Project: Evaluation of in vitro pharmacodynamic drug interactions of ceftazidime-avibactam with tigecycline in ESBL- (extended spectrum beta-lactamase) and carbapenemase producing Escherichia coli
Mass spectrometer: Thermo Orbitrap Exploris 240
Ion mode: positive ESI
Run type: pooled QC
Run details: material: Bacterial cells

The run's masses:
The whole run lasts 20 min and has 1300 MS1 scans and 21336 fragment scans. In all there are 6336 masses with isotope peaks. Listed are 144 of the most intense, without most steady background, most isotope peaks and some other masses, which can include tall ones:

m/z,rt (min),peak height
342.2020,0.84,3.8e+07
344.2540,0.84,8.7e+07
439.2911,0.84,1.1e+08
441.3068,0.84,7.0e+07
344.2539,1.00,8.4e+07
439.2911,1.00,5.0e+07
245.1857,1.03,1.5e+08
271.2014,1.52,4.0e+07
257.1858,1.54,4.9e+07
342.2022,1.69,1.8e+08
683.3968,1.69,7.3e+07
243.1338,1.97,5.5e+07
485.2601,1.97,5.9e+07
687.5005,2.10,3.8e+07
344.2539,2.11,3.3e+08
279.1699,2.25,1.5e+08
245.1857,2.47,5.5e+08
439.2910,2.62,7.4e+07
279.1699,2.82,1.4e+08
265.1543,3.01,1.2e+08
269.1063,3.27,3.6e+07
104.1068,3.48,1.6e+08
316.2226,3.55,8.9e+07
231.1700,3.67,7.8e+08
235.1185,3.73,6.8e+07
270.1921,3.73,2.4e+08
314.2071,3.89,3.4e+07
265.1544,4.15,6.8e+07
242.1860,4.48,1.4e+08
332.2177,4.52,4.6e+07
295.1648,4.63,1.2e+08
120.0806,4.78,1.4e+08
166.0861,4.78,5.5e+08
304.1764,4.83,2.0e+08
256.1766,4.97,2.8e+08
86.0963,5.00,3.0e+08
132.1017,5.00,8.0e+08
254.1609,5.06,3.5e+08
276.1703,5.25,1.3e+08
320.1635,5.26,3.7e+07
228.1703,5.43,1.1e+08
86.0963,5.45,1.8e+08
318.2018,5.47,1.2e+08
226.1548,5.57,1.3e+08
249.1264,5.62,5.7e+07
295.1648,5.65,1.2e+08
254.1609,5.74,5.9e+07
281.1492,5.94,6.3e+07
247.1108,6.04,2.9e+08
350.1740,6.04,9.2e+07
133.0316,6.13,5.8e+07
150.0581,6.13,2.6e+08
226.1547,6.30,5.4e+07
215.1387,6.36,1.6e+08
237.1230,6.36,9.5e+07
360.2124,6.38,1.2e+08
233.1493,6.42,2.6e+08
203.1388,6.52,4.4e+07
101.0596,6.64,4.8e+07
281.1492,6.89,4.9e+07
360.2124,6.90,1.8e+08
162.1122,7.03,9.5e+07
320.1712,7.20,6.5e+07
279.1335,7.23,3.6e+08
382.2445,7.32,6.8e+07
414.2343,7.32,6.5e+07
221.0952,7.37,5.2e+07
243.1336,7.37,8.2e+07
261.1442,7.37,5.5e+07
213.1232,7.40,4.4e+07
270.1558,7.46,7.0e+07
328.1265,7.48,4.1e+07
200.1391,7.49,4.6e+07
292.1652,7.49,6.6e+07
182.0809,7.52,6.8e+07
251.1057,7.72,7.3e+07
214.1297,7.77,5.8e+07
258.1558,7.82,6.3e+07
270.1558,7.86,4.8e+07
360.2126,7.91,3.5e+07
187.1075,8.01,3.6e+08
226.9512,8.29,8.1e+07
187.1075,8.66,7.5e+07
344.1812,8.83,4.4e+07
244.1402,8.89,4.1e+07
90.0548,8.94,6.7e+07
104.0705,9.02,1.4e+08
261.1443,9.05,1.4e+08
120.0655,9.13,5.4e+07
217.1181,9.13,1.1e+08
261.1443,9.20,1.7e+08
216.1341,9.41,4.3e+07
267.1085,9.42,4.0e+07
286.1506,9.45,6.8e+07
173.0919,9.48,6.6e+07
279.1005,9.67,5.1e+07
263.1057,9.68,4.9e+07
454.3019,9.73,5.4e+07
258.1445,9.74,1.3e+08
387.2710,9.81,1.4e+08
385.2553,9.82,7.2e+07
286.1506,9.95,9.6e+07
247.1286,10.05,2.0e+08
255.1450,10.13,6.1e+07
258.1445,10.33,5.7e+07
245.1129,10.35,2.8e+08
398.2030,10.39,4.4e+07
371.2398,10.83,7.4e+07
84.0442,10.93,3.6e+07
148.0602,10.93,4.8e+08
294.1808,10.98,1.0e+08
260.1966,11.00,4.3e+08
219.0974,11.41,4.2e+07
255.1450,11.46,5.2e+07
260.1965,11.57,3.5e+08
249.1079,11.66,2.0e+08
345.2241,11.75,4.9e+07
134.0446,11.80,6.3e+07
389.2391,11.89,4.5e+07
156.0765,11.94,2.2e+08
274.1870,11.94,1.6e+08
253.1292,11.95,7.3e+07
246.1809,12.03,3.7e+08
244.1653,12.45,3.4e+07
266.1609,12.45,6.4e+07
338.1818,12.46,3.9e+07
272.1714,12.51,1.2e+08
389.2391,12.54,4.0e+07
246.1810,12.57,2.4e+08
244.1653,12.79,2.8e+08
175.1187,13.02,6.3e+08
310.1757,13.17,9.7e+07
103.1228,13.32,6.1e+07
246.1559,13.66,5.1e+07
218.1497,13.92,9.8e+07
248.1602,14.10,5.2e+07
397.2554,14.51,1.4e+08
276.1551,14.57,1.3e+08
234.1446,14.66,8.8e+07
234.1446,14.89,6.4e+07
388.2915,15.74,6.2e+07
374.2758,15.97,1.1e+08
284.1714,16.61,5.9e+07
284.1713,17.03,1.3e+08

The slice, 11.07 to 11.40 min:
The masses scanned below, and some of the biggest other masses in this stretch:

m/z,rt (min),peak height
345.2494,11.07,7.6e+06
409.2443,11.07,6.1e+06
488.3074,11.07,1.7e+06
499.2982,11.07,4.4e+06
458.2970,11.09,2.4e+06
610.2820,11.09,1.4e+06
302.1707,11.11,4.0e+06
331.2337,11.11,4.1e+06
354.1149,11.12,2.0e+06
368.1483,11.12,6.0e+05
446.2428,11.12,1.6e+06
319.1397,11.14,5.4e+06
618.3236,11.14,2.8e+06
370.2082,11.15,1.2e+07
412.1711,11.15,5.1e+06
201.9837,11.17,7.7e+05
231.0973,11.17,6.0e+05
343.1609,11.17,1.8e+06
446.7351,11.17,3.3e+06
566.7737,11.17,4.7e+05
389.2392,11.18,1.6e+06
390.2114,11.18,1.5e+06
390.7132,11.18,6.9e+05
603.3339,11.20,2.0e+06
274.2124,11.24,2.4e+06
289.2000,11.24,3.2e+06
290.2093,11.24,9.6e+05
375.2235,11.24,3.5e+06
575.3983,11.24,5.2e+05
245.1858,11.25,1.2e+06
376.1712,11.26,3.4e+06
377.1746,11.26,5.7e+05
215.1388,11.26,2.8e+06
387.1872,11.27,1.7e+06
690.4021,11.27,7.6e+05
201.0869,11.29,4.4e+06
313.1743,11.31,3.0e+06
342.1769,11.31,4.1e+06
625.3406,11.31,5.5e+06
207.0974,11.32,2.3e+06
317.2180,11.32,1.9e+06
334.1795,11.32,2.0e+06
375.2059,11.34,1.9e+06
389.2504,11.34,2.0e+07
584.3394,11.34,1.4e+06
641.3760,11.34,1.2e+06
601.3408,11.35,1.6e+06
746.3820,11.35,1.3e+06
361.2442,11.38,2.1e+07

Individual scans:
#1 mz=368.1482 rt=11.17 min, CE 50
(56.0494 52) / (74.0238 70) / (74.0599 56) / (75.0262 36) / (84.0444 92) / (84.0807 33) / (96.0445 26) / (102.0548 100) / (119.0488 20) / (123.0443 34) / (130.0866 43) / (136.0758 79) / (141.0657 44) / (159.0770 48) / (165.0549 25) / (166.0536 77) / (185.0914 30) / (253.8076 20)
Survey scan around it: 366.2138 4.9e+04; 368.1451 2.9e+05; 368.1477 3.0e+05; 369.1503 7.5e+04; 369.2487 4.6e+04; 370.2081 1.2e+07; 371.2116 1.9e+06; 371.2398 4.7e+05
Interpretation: C13H26N3O7S+; most likely C13H25N3O7S as [M+H]+. No structure assigned. Confidence 0.88. Likely class: Polypeptides.
Peak assignments:
  m/z 185.0914 C8H13N2O3+
  m/z 166.0536 C5H12NO3S+
  m/z 165.0549 C9H9O3+
  m/z 159.0770 C6H11N2O3+
  m/z 141.0657 C6H9N2O2+
  m/z 136.0758 C8H10NO+
  m/z 130.0866 C6H12NO2+
  m/z 123.0443 C7H7O2+
  m/z 119.0488 C8H7O+
  m/z 102.0548 C4H8NO2+
  m/z 96.0445 C5H6NO+
  m/z 84.0807 C5H10N+
  m/z 84.0444 C4H6NO+
  m/z 75.0262 C3H7S+
  m/z 74.0599 C3H8NO+
  m/z 74.0238 C2H4NO2+
  m/z 56.0494 C3H6N+
Structure candidates for C13H25N3O7S [M+H]+, most likely first:
  CC(O)C(N)C(=O)NC(C(=O)NC(CCS(C)=O)C(=O)O)C(C)O (in silico): 0.19
  something else: 0.81

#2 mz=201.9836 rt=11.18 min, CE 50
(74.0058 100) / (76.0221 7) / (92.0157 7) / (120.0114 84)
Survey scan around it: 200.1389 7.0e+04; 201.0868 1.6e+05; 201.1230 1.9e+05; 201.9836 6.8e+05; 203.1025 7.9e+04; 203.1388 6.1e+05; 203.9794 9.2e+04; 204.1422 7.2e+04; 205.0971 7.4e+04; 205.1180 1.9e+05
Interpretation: [M+H]+ of C3H7NO5S2, probably Cysteine-S-sulfate, NC(CSS(=O)(=O)O)C(=O)O. Confidence 0.80. Likely class: Carboxylic acids and derivatives.
Peak assignments:
  m/z 120.0114 C3H6NO2S+ (H2O3S lost)
  m/z 92.0157 C2H6NOS+
  m/z 76.0221 C2H6NS+
  m/z 74.0058 C2H4NS+
Structure candidates for C3H7NO5S2 [M+H]+, most likely first:
  Cysteine-S-sulfate, NC(CSS(=O)(=O)O)C(=O)O: 0.80
  something else: 0.20

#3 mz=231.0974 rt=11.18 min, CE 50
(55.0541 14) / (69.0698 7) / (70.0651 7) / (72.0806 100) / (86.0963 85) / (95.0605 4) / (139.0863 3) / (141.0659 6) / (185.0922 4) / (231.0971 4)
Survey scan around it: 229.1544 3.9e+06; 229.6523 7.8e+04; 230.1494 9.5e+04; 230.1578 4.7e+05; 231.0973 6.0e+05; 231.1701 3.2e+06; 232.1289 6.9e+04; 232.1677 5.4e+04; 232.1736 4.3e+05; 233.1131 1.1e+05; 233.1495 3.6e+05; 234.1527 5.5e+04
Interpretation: Best ion formula, uncertain: C9H15N2O5+. Confidence 0.85. The spectrum may be mixed.
Peak assignments:
  m/z 231.0971 precursor
  m/z 185.0922 C8H13N2O3+ (CH2O2 lost)
  m/z 141.0659 C6H9N2O2+ (C3H6O3 lost)
  m/z 95.0605 C5H7N2+
  m/z 86.0963 C5H12N+
  m/z 72.0806 C4H10N+
  m/z 70.0651 C4H8N+
  m/z 69.0698 C5H9+
  m/z 55.0541 C4H7+

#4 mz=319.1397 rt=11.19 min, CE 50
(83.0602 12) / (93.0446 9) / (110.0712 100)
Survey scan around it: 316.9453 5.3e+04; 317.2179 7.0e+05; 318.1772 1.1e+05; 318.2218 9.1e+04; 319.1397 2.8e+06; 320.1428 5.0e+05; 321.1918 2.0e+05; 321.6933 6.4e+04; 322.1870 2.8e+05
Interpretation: Tentatively histidyltyrosine, NC(Cc1cnc[nH]1)C(=O)NC(Cc1ccc(O)cc1)C(=O)O or a related isomer (C15H18N4O4, [M+H]+). Confidence 0.52. Likely class: Carboxylic acids and derivatives.
Peak assignments:
  m/z 110.0712 C5H8N3+
  m/z 93.0446 C5H5N2+
  m/z 83.0602 C4H7N2+
Structure candidates for C15H18N4O4 [M+H]+, most likely first:
  histidyltyrosine, NC(Cc1cnc[nH]1)C(=O)NC(Cc1ccc(O)cc1)C(=O)O: 0.34
  something else: 0.66

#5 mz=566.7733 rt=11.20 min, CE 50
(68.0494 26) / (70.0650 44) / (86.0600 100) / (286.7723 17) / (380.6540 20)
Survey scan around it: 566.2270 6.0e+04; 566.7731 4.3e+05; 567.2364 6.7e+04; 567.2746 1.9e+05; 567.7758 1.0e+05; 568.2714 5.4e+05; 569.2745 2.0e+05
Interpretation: By mass alone: 86.0600 C4H8NO+, 70.0650 C4H8N+, 68.0494 C4H6N+. Possible markers: 70.0650 (proline immonium).

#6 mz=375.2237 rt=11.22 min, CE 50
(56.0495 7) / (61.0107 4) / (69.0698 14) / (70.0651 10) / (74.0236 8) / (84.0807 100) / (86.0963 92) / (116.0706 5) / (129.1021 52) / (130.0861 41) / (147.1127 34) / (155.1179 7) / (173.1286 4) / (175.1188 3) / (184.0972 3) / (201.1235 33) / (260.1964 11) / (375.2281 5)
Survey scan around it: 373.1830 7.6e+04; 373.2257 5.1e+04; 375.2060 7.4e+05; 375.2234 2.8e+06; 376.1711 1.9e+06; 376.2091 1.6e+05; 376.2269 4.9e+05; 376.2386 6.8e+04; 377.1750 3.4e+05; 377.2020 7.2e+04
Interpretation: C16H31N4O6+; most likely C16H30N4O6 as [M+H]+. No structure assigned. Confidence 0.99.
Peak assignments:
  m/z 260.1964 C12H26N3O3+
  m/z 201.1235 C9H17N2O3+
  m/z 173.1286 C8H17N2O2+
  m/z 155.1179 C8H15N2O+
  m/z 147.1127 C6H15N2O2+
  m/z 130.0861 C6H12NO2+
  m/z 129.1021 C6H13N2O+
  m/z 116.0706 C5H10NO2+
  m/z 86.0963 C5H12N+
  m/z 84.0807 C5H10N+
  m/z 74.0236 C2H4NO2+
  m/z 70.0651 C4H8N+
  m/z 69.0698 C5H9+
  m/z 56.0495 C3H6N+
Structure candidates for C16H30N4O6 [M+H]+, most likely first:
  aspartylleucyllysine, CC(C)CC(NC(=O)C(N)CC(=O)O)C(=O)NC(CCCCN)C(=O)O: 0.10
  aspartylisoleucyllysine, CCC(C)C(NC(=O)C(N)CC(=O)O)C(=O)NC(CCCCN)C(=O)O: 0.09
  something else: 0.81

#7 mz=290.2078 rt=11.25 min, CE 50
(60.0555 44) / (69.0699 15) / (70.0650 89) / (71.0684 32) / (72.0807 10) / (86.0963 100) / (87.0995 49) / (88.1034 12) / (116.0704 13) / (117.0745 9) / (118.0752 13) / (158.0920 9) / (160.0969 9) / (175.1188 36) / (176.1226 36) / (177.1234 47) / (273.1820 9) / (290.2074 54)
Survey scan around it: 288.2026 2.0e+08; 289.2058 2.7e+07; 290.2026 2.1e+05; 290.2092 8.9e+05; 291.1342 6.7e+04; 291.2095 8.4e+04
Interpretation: By mass alone: 160.0969 C7H14NO3+, 158.0920 C6H12N3O2+, 116.0704 C5H10NO2+, 86.0963 C5H12N+, 72.0807 C4H10N+, 70.0650 C4H8N+, 69.0699 C5H9+. Possible markers: 86.0963 (leucine or isoleucine immonium), 70.0650 (proline immonium).

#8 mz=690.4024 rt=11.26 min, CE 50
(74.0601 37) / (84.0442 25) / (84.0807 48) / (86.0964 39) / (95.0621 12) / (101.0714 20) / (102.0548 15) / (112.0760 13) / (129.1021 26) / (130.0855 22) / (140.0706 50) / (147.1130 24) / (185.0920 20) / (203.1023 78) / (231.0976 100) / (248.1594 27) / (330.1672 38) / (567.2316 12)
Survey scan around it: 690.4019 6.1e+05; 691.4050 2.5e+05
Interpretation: C30H56N7O11+; most likely C30H55N7O11 as [M+H]+. No structure assigned. Confidence 0.89. Likely class: Carboxylic acids and derivatives.
Peak assignments:
  m/z 330.1672 C15H20N7O2+
  m/z 248.1594 C10H22N3O4+
  m/z 231.0976 C9H15N2O5+
  m/z 203.1023 C8H15N2O4+
  m/z 185.0920 C8H13N2O3+
  m/z 147.1130 C6H15N2O2+
  m/z 140.0706 C7H10NO2+
  m/z 130.0855 C6H12NO2+
  m/z 129.1021 C6H13N2O+
  m/z 112.0760 C6H10NO+
  m/z 102.0548 C4H8NO2+
  m/z 101.0714 C4H9N2O+
  m/z 86.0964 C5H12N+
  m/z 84.0807 C5H10N+
  m/z 84.0442 C4H6NO+
  m/z 74.0601 C3H8NO+

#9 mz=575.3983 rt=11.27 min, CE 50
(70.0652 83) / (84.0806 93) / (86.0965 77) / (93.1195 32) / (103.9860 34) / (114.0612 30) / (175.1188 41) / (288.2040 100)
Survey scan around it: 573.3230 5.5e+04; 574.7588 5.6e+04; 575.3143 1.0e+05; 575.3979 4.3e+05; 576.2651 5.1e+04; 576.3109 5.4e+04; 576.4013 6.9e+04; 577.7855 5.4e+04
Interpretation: Best ion formula, uncertain: C24H51N10O6+. Confidence 0.54.
Peak assignments:
  m/z 175.1188 C6H15N4O2+
  m/z 86.0965 C5H12N+
  m/z 84.0806 C5H10N+
  m/z 70.0652 C4H8N+

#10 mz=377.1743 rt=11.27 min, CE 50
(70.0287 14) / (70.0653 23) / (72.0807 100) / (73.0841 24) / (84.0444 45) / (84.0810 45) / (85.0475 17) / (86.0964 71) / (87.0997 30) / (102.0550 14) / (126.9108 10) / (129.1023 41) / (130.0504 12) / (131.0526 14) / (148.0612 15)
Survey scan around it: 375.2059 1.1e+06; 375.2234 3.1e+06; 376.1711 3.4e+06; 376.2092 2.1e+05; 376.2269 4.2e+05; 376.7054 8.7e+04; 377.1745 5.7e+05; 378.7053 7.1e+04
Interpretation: C15H26N3O8+; most likely C15H25N3O8 as [M+H]+. No structure assigned. The selected precursor is its M+1 isotope peak. Confidence 0.81.

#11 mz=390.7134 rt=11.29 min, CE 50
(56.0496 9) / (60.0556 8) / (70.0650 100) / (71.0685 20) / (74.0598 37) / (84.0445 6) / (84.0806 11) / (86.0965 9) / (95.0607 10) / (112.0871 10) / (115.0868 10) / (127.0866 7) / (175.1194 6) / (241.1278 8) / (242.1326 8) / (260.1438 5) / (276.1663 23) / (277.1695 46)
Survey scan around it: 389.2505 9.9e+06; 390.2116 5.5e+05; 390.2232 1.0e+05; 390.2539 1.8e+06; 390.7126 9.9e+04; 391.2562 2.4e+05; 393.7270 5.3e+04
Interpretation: By mass alone: 127.0866 C6H11N2O+, 115.0868 C5H11N2O+, 112.0871 C5H10N3+, 95.0607 C5H7N2+, 86.0965 C5H12N+, 84.0806 C5H10N+, 84.0445 C4H6NO+, 74.0598 C3H8NO+, 70.0650 C4H8N+, 56.0496 C3H6N+. Possible markers: 70.0650 (proline immonium). The spectrum may be mixed.

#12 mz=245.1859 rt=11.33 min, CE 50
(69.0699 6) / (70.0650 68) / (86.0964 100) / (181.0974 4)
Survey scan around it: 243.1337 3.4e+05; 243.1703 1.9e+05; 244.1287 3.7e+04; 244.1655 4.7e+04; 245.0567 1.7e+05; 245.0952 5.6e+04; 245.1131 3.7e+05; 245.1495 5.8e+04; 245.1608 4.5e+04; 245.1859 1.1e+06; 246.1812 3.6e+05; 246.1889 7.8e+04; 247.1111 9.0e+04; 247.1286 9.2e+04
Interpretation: Tentatively H-Leu-Ile-OH, CCC(C)C(NC(=O)C(N)CC(C)C)C(=O)O or a related isomer (C12H24N2O3, [M+H]+). Confidence 0.57. Likely class: Carboxylic acids and derivatives.
Peak assignments:
  m/z 86.0964 C5H12N+
  m/z 70.0650 C4H8N+
  m/z 69.0699 C5H9+

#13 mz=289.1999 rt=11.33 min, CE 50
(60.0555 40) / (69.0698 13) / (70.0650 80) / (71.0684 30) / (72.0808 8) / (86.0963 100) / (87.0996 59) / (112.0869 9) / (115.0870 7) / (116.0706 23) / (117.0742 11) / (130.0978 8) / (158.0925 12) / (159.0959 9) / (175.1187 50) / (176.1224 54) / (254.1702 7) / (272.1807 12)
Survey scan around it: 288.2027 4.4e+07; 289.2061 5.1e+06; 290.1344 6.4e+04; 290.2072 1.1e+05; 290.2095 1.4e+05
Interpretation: By mass alone: 158.0925 C6H12N3O2+, 130.0978 C5H12N3O+, 112.0869 C5H10N3+, 86.0963 C5H12N+, 72.0808 C4H10N+, 70.0650 C4H8N+, 69.0698 C5H9+. Possible markers: 86.0963 (leucine or isoleucine immonium), 70.0650 (proline immonium). The spectrum may be mixed.

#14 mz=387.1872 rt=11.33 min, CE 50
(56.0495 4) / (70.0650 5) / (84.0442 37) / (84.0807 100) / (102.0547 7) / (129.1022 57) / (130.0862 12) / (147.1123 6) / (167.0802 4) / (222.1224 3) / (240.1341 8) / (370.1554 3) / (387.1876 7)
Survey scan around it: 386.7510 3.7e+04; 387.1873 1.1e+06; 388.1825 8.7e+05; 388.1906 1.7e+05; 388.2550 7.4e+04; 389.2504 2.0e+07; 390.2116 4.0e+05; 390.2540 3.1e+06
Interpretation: C16H27N4O7+; most likely C16H28N4O8 as [M+H-H2O]+. No structure assigned. Confidence 0.91.
Peak assignments:
  m/z 387.1876 precursor
  m/z 240.1341 C11H18N3O3+
  m/z 147.1123 C6H15N2O2+
  m/z 130.0862 C6H12NO2+
  m/z 129.1022 C6H13N2O+
  m/z 102.0547 C4H8NO2+
  m/z 84.0807 C5H10N+
  m/z 84.0442 C4H6NO+
  m/z 70.0650 C4H8N+
  m/z 56.0495 C3H6N+
Structure candidates, most likely first:
  NCCCCC(NC(=O)C1CCC(=O)N1)C(=O)NC(CCC(=O)O)C(=O)O as [M+H]+ (in silico): 0.07
  PyroGlu-Glu-Lys, NCCCCC(NC(=O)C(CCC(=O)O)NC(=O)C1CCC(=O)N1)C(=O)O as [M+H]+: 0.04
  Glu-Lys-Glu, NCCCCC(NC(=O)C(N)CCC(=O)O)C(=O)NC(CCC(=O)O)C(=O)O as [M+H-H2O]+: 0.03
  something else: 0.86

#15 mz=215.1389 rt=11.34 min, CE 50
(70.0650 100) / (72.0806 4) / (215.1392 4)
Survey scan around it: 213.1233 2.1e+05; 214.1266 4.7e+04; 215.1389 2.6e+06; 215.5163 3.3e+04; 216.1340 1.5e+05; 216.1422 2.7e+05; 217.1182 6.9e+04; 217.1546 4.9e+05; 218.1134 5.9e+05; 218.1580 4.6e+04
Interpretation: [M+H]+ of C10H18N2O3; probably H-Pro-Val-OH, CC(C)C(NC(=O)C1CCCN1)C(=O)O or a near isomer. Confidence 0.78. Likely class: Carboxylic acids and derivatives.
Peak assignments:
  m/z 215.1392 precursor
  m/z 70.0650 C4H8N+

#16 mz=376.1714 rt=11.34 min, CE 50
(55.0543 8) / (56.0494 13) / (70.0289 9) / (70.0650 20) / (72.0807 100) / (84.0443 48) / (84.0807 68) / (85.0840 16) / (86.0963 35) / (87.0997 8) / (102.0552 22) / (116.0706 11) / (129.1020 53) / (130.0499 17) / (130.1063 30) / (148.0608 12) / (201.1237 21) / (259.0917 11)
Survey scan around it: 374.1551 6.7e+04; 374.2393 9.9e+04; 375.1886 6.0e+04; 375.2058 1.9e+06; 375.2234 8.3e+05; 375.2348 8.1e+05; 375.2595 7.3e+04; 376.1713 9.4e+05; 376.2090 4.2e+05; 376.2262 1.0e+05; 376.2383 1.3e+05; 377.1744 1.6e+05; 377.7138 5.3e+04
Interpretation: C15H26N3O8+; most likely C15H25N3O8 as [M+H]+. No structure assigned. Confidence 0.86.
Peak assignments:
  m/z 259.0917 C10H15N2O6+
  m/z 201.1237 C9H17N2O3+
  m/z 148.0608 C5H10NO4+
  m/z 130.0499 C5H8NO3+
  m/z 129.1020 C6H13N2O+
  m/z 116.0706 C5H10NO2+
  m/z 102.0552 C4H8NO2+
  m/z 86.0963 C5H12N+
  m/z 84.0807 C5H10N+
  m/z 84.0443 C4H6NO+
  m/z 72.0807 C4H10N+
  m/z 70.0650 C4H8N+
  m/z 70.0289 C3H4NO+
  m/z 56.0494 C3H6N+
  m/z 55.0543 C4H7+

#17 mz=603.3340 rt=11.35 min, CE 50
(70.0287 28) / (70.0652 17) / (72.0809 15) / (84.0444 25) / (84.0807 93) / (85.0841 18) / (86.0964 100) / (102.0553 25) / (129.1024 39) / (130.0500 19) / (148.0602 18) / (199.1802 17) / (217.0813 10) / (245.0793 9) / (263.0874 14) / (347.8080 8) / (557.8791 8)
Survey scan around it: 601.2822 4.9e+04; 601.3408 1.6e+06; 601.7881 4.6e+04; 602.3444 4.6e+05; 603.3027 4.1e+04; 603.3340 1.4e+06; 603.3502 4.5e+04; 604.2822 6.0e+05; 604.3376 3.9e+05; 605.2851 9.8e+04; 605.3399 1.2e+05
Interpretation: C26H47N6O10+; most likely C26H46N6O10 as [M+H]+. No structure assigned. Confidence 0.80.
Peak assignments:
  m/z 263.0874 C9H15N2O7+
  m/z 217.0813 C8H13N2O5+
  m/z 199.1802 C11H23N2O+
  m/z 148.0602 C5H10NO4+
  m/z 130.0500 C5H8NO3+
  m/z 129.1024 C6H13N2O+
  m/z 102.0553 C4H8NO2+
  m/z 86.0964 C5H12N+
  m/z 84.0807 C5H10N+
  m/z 84.0444 C4H6NO+
  m/z 72.0809 C4H10N+
  m/z 70.0652 C4H8N+
  m/z 70.0287 C3H4NO+

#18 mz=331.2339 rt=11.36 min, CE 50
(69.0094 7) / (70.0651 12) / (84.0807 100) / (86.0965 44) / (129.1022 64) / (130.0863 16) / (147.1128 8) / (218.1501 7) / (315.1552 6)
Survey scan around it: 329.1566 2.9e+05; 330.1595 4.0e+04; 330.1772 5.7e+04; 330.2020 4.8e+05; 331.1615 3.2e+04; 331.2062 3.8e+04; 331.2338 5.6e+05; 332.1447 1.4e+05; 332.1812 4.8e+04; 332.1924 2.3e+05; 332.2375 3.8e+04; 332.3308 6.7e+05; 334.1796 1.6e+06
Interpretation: C15H31N4O4+; most likely C15H30N4O4 as [M+H]+. No structure assigned. Confidence 0.97.
Peak assignments:
  m/z 218.1501 C9H20N3O3+
  m/z 147.1128 C6H15N2O2+
  m/z 130.0863 C6H12NO2+
  m/z 129.1022 C6H13N2O+
  m/z 86.0965 C5H12N+
  m/z 84.0807 C5H10N+
  m/z 70.0651 C4H8N+
Structure candidates for C15H30N4O4 [M+H]+, most likely first:
  Lys-Ile-Ala, CCC(C)C(NC(=O)C(N)CCCCN)C(=O)NC(C)C(=O)O: 0.18
  Lys-Leu-Ala, CC(C)CC(NC(=O)C(N)CCCCN)C(=O)NC(C)C(=O)O: 0.04
  something else: 0.78

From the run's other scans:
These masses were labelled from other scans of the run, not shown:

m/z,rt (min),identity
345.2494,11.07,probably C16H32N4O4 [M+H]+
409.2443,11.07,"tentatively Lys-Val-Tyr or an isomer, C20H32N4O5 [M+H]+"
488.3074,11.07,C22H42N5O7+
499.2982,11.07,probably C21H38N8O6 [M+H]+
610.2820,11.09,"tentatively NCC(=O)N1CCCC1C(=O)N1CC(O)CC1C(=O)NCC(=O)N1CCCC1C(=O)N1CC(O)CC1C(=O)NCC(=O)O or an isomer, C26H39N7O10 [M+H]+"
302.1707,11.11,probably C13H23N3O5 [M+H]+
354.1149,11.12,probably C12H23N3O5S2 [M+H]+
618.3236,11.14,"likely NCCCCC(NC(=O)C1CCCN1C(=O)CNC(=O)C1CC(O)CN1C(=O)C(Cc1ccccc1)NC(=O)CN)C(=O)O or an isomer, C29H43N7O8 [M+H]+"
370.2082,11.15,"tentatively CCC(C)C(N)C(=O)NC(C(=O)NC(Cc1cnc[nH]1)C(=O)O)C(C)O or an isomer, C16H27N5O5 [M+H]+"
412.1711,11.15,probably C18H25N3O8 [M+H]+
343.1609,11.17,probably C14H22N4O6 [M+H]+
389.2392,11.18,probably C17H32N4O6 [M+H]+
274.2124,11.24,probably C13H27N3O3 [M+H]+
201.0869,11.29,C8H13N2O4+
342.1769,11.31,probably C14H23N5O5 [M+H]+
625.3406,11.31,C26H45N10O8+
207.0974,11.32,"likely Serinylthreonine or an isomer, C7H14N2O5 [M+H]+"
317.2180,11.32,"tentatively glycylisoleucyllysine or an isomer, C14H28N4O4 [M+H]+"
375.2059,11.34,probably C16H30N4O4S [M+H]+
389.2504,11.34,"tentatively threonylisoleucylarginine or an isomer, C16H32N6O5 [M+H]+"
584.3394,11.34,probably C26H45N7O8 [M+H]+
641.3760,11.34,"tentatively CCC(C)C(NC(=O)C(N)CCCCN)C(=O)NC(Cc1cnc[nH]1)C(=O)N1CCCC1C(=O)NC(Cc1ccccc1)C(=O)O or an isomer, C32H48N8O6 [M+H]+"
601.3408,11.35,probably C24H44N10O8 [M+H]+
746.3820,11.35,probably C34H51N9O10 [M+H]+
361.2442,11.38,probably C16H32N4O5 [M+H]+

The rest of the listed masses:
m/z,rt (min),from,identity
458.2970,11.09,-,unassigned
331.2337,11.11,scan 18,probably C15H30N4O4 [M+H]+
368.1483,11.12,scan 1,probably C13H25N3O7S [M+H]+
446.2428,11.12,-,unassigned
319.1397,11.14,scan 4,"tentatively histidyltyrosine or an isomer, C15H18N4O4 [M+H]+"
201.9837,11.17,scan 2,"likely Cysteine-S-sulfate, C3H7NO5S2 [M+H]+"
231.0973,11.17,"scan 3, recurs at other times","tentatively C9H15N2O5+ (the spectrum may be mixed) (perhaps background, or a peak's tail)"
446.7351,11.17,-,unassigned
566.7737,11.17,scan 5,unassigned
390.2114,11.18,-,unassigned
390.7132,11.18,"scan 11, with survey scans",probably an isotope peak of 390.2114
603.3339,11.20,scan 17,probably C26H46N6O10 [M+H]+
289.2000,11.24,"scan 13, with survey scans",probably an isotope peak of 288.2026
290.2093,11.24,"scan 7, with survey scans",probably an isotope peak of 288.2026
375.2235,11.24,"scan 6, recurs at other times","probably C16H30N4O6 [M+H]+ (perhaps background, or a peak's tail)"
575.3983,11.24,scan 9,tentatively C24H51N10O6+
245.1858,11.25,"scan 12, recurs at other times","tentatively H-Leu-Ile-OH or an isomer, C12H24N2O3 [M+H]+ (perhaps background, or a peak's tail)"
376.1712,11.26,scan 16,probably C15H25N3O8 [M+H]+
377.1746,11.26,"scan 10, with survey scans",probably an isotope peak of 376.1712
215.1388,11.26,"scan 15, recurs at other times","likely H-Pro-Val-OH or an isomer, C10H18N2O3 [M+H]+ (perhaps background, or a peak's tail)"
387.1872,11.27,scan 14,probably C16H28N4O8 [M+H-H2O]+
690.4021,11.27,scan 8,probably C30H55N7O11 [M+H]+
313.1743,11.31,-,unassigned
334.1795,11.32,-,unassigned